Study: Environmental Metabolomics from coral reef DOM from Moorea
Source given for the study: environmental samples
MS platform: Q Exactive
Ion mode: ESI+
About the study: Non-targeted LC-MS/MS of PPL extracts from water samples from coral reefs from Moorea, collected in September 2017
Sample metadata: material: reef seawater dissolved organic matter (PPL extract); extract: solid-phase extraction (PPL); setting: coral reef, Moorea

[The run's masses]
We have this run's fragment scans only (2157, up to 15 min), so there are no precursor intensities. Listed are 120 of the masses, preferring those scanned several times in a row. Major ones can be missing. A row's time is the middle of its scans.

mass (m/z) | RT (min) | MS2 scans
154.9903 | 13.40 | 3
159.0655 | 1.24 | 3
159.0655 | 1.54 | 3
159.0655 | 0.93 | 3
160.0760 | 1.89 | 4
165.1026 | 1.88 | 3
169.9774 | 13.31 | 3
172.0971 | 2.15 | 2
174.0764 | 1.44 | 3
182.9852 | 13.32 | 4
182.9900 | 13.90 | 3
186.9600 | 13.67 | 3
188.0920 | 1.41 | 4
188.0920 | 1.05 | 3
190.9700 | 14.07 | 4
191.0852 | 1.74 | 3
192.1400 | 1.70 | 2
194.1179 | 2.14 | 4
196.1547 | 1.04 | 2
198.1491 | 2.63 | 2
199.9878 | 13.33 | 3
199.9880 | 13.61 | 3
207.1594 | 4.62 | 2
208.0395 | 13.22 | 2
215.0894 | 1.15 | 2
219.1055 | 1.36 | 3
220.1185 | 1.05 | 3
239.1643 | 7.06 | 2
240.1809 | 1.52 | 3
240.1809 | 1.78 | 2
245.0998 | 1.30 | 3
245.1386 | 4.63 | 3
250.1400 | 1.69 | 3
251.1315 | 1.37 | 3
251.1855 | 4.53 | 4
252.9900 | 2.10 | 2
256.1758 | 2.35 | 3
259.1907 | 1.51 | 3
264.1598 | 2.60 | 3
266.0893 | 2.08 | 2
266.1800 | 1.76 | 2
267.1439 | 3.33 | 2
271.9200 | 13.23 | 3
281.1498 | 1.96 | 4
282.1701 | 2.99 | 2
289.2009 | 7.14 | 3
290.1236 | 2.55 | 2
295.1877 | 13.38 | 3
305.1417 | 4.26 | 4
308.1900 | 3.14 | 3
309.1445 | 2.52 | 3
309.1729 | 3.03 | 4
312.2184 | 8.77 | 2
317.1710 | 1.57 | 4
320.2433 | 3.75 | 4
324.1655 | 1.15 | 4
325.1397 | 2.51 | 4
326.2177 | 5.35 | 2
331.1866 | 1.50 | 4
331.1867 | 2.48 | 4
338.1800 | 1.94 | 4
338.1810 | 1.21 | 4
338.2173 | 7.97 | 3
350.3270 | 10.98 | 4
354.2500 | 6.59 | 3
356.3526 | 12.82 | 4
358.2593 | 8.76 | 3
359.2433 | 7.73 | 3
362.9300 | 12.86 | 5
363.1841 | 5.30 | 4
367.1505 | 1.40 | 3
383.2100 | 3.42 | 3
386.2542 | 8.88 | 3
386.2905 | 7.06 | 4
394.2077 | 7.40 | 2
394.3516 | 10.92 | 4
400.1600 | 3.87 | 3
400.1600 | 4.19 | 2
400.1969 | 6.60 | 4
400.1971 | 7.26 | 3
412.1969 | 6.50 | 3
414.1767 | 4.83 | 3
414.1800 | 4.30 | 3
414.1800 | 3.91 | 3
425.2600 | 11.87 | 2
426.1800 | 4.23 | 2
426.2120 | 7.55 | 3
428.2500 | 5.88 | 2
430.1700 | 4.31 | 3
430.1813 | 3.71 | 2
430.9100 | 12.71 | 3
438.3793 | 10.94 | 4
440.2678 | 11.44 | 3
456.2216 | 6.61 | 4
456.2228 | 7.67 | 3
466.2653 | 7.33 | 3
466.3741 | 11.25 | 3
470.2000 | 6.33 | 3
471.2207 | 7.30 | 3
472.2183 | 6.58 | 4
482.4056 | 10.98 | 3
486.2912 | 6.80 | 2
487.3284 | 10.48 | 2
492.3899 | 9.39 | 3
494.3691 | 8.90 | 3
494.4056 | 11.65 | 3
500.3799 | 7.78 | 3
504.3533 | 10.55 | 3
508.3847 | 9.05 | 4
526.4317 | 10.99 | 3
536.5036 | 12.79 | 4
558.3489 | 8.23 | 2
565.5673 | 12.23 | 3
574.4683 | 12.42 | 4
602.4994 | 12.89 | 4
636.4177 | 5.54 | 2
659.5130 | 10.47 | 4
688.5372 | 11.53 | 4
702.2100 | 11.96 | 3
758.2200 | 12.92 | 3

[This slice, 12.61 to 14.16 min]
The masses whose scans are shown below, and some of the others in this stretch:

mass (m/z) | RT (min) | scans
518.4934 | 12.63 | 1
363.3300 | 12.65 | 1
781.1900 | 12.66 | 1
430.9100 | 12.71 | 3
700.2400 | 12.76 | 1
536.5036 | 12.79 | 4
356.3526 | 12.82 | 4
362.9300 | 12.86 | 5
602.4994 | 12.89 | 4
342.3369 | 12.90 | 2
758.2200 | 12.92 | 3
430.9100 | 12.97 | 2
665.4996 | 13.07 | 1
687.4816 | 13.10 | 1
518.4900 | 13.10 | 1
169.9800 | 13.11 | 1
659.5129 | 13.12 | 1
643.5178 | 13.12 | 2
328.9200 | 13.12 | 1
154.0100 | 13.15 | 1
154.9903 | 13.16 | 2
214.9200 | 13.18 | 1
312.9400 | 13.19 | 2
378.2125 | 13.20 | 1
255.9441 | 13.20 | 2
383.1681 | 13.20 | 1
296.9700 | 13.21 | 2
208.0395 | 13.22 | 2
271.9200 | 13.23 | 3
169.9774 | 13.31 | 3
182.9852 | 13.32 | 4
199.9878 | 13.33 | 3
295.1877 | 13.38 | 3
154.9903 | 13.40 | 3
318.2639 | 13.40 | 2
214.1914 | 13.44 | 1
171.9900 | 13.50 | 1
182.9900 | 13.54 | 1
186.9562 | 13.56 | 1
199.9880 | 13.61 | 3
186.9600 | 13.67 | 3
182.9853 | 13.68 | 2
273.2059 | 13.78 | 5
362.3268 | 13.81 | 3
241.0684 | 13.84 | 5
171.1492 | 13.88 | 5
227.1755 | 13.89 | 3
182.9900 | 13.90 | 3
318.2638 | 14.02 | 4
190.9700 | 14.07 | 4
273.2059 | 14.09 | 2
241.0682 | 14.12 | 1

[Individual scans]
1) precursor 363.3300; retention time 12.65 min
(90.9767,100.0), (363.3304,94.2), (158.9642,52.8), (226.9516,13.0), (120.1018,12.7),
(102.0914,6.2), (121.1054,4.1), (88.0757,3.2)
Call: Small ions: 120.1018 C5H14NO2+, 102.0914 C5H12NO+.

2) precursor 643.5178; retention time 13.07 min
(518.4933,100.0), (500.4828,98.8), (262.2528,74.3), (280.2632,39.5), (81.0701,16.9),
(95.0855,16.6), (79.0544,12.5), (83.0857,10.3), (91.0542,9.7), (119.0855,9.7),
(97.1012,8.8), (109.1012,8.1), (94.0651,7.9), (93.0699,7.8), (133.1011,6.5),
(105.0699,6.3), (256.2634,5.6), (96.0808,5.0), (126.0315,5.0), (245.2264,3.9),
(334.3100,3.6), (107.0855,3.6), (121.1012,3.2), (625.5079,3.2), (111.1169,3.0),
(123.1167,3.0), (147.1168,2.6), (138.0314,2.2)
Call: Likely formula C36H71N2O5P ([M+H]+, ion C36H72N2O5P+).
Ranked candidates for C36H71N2O5P [M+H]+:
  CCCCCCCCCC=CCCC=CC(O)C(COP(=O)(O)CCN)NC(=O)CCCCCCCCCCCCCCC (0.34)
  none of these (0.66)
Assigned peaks:
  79.0544 C6H7+
  81.0701 C6H9+
  83.0857 C6H11+
  91.0542 C7H7+
  93.0699 C7H9+
  94.0651 C6H8N+
  95.0855 C7H11+
  96.0808 C6H10N+
  97.1012 C7H13+
  105.0699 C8H9+
  109.1012 C8H13+
  119.0855 C9H11+
  126.0315 C2H9NO3P+
  133.1011 C10H13+
  256.2634 C16H34NO+
  262.2528 C18H32N+
  280.2632 C18H34NO+
  500.4828 C34H62NO+
  518.4933 C34H64NO2+

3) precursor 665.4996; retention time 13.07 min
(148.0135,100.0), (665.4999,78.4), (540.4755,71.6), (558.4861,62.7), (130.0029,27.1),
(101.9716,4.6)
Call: Comes out with scan 2, and the two masses fit one molecule, C36H71N2O5P, as [M+H]+ there and [M+Na]+ here. Tentatively CCCCCCCCCC=CCCC=CC(O)C(COP(=O)(O)CCN)NC(=O)CCCCCCCCCCCCCCC or a related isomer (C36H71N2O5P, [M+Na]+). This ion alone may not settle the call.
Assigned peaks:
  148.0135 C2H8NNaO3P+
  540.4755 C34H63NNaO2+
  665.4999 C36H71N2NaO5P+ precursor

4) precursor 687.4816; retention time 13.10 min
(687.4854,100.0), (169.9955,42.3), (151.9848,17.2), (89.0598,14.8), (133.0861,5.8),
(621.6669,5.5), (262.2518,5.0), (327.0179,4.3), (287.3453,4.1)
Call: Comes out with scan 3, and together they fit one molecule, C36H71N2O5P, as [M+Na]+ there and [M+2Na-H]+ here. Going by this scan only: Small ions: 133.0861 C6H13O3+, 89.0598 C4H9O2+. Often a marker: 89.0598 (polyethylene glycol unit); isomers are possible.

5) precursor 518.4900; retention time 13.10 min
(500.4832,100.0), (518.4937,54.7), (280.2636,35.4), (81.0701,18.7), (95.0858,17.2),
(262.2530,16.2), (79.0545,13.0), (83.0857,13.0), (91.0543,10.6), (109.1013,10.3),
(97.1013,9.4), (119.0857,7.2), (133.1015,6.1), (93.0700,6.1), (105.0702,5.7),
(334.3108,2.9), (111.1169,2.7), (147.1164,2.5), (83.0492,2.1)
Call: Small ions: 133.1015 C10H13+, 119.0857 C9H11+, 109.1013 C8H13+, 105.0702 C8H9+, 97.1013 C7H13+, 95.0858 C7H11+, 93.0700 C7H9+, 91.0543 C7H7+, 83.0857 C6H11+, 81.0701 C6H9+, 79.0545 C6H7+.

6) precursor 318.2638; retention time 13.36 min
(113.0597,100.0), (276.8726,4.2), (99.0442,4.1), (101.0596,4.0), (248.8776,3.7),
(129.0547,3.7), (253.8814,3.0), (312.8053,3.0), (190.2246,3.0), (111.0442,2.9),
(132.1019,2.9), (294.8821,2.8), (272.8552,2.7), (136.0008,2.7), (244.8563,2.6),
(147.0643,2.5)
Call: Candidate ion formulas, none certain: C17H36NO4+, score 0.52. Assuming C17H36NO4+: fragment formulas: 113.0597 C6H9O2+, 101.0596 C5H9O2+, 99.0442 C5H7O2+.

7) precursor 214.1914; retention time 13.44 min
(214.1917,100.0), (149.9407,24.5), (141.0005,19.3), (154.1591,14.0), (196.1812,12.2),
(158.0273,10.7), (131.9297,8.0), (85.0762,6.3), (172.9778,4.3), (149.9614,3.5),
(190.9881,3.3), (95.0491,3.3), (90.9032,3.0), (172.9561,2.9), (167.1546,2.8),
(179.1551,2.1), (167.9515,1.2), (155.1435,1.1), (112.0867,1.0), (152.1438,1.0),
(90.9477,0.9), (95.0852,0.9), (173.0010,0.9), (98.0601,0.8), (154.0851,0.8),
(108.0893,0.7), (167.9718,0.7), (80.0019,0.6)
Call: Best ion formula, uncertain: C11H24N3O+. The call may need more than this one scan.

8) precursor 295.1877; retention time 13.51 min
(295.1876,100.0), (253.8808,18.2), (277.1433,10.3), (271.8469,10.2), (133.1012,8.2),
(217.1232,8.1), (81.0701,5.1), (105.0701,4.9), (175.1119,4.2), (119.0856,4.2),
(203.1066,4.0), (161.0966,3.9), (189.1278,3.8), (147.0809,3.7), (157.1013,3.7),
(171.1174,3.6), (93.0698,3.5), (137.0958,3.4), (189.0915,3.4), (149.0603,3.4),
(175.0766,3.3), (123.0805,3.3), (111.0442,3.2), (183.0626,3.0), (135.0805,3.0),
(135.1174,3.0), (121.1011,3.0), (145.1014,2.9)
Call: Likely formula C15H28O4 ([M+Na]+, ion C15H28NaO4+). This ion alone may not settle the call.
Assigned peaks:
  81.0701 C6H9+
  93.0698 C7H9+
  105.0701 C8H9+
  111.0442 C6H7O2+
  119.0856 C9H11+
  121.1011 C9H13+
  123.0805 C8H11O+
  133.1012 C10H13+
  135.0805 C9H11O+
  135.1174 C10H15+
  137.0958 C9H13O+
  145.1014 C11H13+
  147.0809 C10H11O+
  157.1013 C12H13+
  161.0966 C11H13O+
  171.1174 C13H15+
  175.1119 C12H15O+
  183.0626 C7H12NaO4+
  189.1278 C13H17O+
  295.1876 C15H28NaO4+ precursor

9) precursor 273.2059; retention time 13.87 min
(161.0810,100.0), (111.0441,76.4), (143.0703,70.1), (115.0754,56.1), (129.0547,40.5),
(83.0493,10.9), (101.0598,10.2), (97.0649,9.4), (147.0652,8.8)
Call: Likely formula C15H28O4 ([M+H]+, ion C15H29O4+).
Assigned peaks:
  83.0493 C5H7O+
  97.0649 C6H9O+
  101.0598 C5H9O2+
  111.0441 C6H7O2+
  115.0754 C6H11O2+
  129.0547 C6H9O3+
  143.0703 C7H11O3+
  147.0652 C6H11O4+
  161.0810 C7H13O4+

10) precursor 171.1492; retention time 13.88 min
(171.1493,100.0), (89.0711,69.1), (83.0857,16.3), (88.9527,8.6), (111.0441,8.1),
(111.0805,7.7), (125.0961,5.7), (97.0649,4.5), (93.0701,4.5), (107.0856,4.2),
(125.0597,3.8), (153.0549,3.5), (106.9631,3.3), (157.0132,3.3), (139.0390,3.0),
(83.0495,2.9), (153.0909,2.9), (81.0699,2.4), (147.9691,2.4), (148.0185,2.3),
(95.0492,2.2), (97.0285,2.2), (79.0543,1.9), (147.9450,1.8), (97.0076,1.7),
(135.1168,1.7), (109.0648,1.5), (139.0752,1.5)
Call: Likely formula C9H18N2O ([M+H]+, ion C9H19N2O+).
Assigned peaks:
  83.0495 C5H7O+ (C4H12N2 lost)
  83.0857 C6H11+ (C3H8N2O lost)
  89.0711 C3H9N2O+ (C6H10 lost)
  93.0701 C7H9+
  97.0649 C6H9O+ (C3H10N2 lost)
  107.0856 C8H11+
  111.0805 C7H11O+ (C2H8N2 lost)
  125.0961 C8H13O+ (CH6N2 lost)
  171.1493 C9H19N2O+ precursor

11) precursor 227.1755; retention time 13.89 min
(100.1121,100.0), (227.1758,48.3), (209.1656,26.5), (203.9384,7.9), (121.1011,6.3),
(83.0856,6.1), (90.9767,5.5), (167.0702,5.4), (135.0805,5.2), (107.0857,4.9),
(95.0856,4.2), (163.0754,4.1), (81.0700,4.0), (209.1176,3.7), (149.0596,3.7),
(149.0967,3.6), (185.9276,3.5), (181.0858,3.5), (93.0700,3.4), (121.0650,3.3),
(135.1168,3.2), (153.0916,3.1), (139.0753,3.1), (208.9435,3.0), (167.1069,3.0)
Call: Ion formula C12H23N2O2+; adduct and structure open.
Assigned peaks:
  83.0856 C6H11+
  95.0856 C7H11+
  100.1121 C6H14N+
  107.0857 C8H11+
  121.1011 C9H13+
  135.0805 C9H11O+
  209.1656 C12H21N2O+ (H2O lost)
  227.1758 C12H23N2O2+ precursor

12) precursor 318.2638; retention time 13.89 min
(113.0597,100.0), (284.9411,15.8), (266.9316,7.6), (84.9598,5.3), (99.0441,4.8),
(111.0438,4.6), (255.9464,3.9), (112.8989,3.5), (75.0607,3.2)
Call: Candidate ion formulas, none certain: C17H36NO4+, score 0.58. Assuming C17H36NO4+: peaks explained: 113.0597 C6H9O2+, 111.0438 C6H7O2+, 99.0441 C5H7O2+.

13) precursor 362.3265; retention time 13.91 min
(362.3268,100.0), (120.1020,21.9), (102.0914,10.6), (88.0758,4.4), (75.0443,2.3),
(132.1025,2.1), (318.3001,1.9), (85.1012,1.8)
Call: Ion formula C20H44NO4+; adduct and structure open.
Assigned peaks:
  75.0443 C3H7O2+
  85.1012 C6H13+
  88.0758 C4H10NO+
  102.0914 C5H12NO+
  120.1020 C5H14NO2+
  132.1025 C6H14NO2+
  318.3001 C18H40NO3+ (C2H4O lost)
  362.3268 C20H44NO4+ precursor

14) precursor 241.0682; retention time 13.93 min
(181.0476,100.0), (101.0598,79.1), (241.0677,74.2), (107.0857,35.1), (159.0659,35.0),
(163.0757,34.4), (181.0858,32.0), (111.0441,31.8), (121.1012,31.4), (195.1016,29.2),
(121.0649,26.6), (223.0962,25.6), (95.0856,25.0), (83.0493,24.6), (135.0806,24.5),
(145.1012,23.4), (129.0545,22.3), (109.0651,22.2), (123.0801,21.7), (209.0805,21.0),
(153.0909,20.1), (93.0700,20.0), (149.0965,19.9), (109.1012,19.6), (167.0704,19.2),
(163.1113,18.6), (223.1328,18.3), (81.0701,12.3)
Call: Likely formula C9H14O6 ([M+Na]+, ion C9H14NaO6+).
Ranked candidates for C9H14O6 [M+Na]+:
  triacetin, CC(=O)OCC(COC(C)=O)OC(C)=O (0.16)
  none of these (0.84)
Assigned peaks:
  81.0701 C6H9+
  83.0493 C5H7O+
  93.0700 C7H9+
  95.0856 C7H11+
  101.0598 C5H9O2+
  109.0651 C7H9O+
  111.0441 C6H7O2+
  121.0649 C8H9O+
  123.0801 C8H11O+
  129.0545 C6H9O3+
  159.0659 C7H11O4+ (C2H3NaO2 lost)
  167.0704 C9H11O3+
  181.0476 C7H10NaO4+ (C2H4O2 lost)
  241.0677 C9H14NaO6+ precursor

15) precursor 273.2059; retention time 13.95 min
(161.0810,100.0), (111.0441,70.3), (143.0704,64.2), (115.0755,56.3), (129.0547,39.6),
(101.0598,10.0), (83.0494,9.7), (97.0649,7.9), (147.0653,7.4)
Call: Likely formula C15H28O4 ([M+H]+, ion C15H29O4+). Class: Fatty Acyls.
Assigned peaks:
  83.0494 C5H7O+
  97.0649 C6H9O+
  101.0598 C5H9O2+
  111.0441 C6H7O2+
  115.0755 C6H11O2+
  129.0547 C6H9O3+
  143.0704 C7H11O3+
  147.0653 C6H11O4+
  161.0810 C7H13O4+

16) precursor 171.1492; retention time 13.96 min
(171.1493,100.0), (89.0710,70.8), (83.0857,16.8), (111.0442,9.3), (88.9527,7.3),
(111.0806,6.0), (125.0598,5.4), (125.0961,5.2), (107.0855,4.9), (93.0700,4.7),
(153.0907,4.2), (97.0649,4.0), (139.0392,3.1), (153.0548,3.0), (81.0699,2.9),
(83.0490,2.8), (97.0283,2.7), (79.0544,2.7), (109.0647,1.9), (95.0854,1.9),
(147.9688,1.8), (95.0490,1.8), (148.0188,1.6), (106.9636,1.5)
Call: Likely formula C9H18N2O ([M+H]+, ion C9H19N2O+).
Assigned peaks:
  81.0699 C6H9+ (C3H10N2O lost)
  83.0857 C6H11+ (C3H8N2O lost)
  89.0710 C3H9N2O+ (C6H10 lost)
  93.0700 C7H9+
  97.0649 C6H9O+ (C3H10N2 lost)
  107.0855 C8H11+
  111.0806 C7H11O+ (C2H8N2 lost)
  125.0961 C8H13O+ (CH6N2 lost)
  171.1493 C9H19N2O+ precursor

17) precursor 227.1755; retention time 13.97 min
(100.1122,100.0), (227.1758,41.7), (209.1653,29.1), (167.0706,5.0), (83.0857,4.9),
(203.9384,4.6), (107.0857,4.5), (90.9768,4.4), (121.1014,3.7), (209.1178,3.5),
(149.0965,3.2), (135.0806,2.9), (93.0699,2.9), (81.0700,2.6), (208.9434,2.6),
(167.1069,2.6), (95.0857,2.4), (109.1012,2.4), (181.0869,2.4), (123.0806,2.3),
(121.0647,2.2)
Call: Ion formula C12H23N2O2+; adduct and structure open.
Assigned peaks:
  83.0857 C6H11+
  100.1122 C6H14N+
  107.0857 C8H11+
  209.1653 C12H21N2O+ (H2O lost)
  227.1758 C12H23N2O2+ precursor

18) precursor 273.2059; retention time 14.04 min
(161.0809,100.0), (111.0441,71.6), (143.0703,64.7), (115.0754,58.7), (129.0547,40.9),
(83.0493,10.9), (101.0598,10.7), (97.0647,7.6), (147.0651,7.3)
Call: Likely formula C15H28O4 ([M+H]+, ion C15H29O4+).
Assigned peaks:
  83.0493 C5H7O+
  97.0647 C6H9O+
  101.0598 C5H9O2+
  111.0441 C6H7O2+
  115.0754 C6H11O2+
  129.0547 C6H9O3+
  143.0703 C7H11O3+
  147.0651 C6H11O4+
  161.0809 C7H13O4+

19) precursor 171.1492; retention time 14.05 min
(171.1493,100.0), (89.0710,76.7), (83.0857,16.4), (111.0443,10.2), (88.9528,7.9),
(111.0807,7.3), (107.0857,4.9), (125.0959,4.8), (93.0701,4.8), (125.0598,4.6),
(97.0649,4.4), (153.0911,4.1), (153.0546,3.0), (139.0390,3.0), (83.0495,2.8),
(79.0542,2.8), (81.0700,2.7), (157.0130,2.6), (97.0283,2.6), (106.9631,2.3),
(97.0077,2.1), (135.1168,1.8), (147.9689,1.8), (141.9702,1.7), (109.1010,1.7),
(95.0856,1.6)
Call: Likely formula C9H18N2O ([M+H]+, ion C9H19N2O+).
Assigned peaks:
  83.0857 C6H11+ (C3H8N2O lost)
  89.0710 C3H9N2O+ (C6H10 lost)
  93.0701 C7H9+
  97.0649 C6H9O+ (C3H10N2 lost)
  107.0857 C8H11+
  111.0807 C7H11O+ (C2H8N2 lost)
  125.0959 C8H13O+ (CH6N2 lost)
  171.1493 C9H19N2O+ precursor

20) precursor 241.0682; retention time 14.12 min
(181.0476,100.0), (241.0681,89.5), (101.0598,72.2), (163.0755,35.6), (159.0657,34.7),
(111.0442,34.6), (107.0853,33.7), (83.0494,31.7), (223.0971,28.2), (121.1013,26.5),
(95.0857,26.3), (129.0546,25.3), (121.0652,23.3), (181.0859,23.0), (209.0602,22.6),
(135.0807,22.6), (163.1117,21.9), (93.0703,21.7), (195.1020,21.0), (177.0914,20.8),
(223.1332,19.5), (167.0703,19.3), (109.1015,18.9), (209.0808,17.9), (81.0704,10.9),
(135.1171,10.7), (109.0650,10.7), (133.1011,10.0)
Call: Likely formula C9H14O6 ([M+Na]+, ion C9H14NaO6+).
Ranked candidates for C9H14O6 [M+Na]+:
  triacetin, CC(=O)OCC(COC(C)=O)OC(C)=O (0.16)
  none of these (0.84)
Assigned peaks:
  81.0704 C6H9+
  83.0494 C5H7O+
  93.0703 C7H9+
  95.0857 C7H11+
  101.0598 C5H9O2+
  109.0650 C7H9O+
  111.0442 C6H7O2+
  121.0652 C8H9O+
  129.0546 C6H9O3+
  159.0657 C7H11O4+ (C2H3NaO2 lost)
  167.0703 C9H11O3+
  181.0476 C7H10NaO4+ (C2H4O2 lost)
  241.0681 C9H14NaO6+ precursor

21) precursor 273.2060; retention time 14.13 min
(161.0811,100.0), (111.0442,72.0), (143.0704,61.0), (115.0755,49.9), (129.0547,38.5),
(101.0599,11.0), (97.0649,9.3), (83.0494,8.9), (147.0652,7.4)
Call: Likely formula C15H28O4 ([M+H]+, ion C15H29O4+).
Assigned peaks:
  83.0494 C5H7O+
  97.0649 C6H9O+
  101.0599 C5H9O2+
  111.0442 C6H7O2+
  115.0755 C6H11O2+
  129.0547 C6H9O3+
  143.0704 C7H11O3+
  147.0652 C6H11O4+
  161.0811 C7H13O4+

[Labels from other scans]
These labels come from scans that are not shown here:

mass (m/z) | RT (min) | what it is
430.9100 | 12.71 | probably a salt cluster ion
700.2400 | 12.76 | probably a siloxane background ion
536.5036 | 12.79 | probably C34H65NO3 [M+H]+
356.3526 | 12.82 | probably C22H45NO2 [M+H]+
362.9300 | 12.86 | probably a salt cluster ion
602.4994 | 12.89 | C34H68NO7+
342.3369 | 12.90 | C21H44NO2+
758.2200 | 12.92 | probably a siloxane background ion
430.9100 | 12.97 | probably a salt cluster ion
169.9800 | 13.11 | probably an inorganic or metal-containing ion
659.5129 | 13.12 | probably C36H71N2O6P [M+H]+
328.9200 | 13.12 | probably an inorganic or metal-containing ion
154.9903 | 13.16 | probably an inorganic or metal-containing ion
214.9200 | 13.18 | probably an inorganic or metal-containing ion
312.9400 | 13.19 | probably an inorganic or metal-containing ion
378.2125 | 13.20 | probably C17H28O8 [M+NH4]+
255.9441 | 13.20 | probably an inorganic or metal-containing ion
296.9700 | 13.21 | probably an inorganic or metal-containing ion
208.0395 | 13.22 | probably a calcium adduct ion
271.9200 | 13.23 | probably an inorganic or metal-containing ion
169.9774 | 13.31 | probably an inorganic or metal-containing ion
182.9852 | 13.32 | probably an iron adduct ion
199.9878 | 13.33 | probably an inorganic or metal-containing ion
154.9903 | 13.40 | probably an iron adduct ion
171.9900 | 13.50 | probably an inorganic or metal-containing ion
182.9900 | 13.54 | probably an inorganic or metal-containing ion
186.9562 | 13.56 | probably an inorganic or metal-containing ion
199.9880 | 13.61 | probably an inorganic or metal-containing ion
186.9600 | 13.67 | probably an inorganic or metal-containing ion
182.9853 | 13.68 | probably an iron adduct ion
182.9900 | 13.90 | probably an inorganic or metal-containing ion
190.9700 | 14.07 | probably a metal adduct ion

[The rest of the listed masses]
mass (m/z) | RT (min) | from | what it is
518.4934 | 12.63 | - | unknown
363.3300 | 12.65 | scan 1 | unknown
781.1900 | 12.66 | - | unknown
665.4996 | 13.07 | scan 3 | tentatively CCCCCCCCCC=CCCC=CC(O)C(COP(=O)(O)CCN)NC(=O)CCCCCCCCCCCCCCC or an isomer, C36H71N2O5P [M+Na]+
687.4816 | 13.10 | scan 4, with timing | probably [M+2Na-H]+ of the molecule that gives 665.4996 (C36H71N2O5P)
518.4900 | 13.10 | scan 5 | unknown
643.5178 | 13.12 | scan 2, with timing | probably [M+H]+ of the molecule that gives 665.4996 (C36H71N2O5P)
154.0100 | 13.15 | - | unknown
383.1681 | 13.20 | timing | probably [M+Na]+ of the molecule that gives 378.2125 (C17H28O8)
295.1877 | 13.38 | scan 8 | probably C15H28O4 [M+Na]+
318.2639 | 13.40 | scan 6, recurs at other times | unknown (perhaps background, or a peak's tail)
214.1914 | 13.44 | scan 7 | tentatively C11H24N3O+
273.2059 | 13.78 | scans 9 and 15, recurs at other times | probably C15H28O4 [M+H]+ (perhaps background, or a peak's tail)
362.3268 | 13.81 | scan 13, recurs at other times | C20H44NO4+ (perhaps background, or a peak's tail)
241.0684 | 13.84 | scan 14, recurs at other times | probably C9H14O6 [M+Na]+ (perhaps background, or a peak's tail)
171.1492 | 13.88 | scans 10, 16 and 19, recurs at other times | probably C9H18N2O [M+H]+ (perhaps background, or a peak's tail)
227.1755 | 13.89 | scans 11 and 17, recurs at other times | C12H23N2O2+ (perhaps background, or a peak's tail)
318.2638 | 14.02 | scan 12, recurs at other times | unknown (perhaps background, or a peak's tail)
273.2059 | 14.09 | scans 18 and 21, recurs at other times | probably C15H28O4 [M+H]+ (perhaps background, or a peak's tail)
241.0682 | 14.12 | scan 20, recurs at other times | probably C9H14O6 [M+Na]+ (perhaps background, or a peak's tail)

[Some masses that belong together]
- At 13.07 min, 3 masses probably come from one molecule, tentatively CCCCCCCCCC=CCCC=CC(O)C(COP(=O)(O)CCN)NC(=O)CCCCCCCCCCCCCCC or an isomer (C36H71N2O5P): 665.4996 [M+Na]+, 643.5178 [M+H]+ and 687.4816 [M+2Na-H]+.
- At 13.20 min, 2 masses probably come from one molecule, C17H28O8: 378.2125 [M+NH4]+ and 383.1681 [M+Na]+.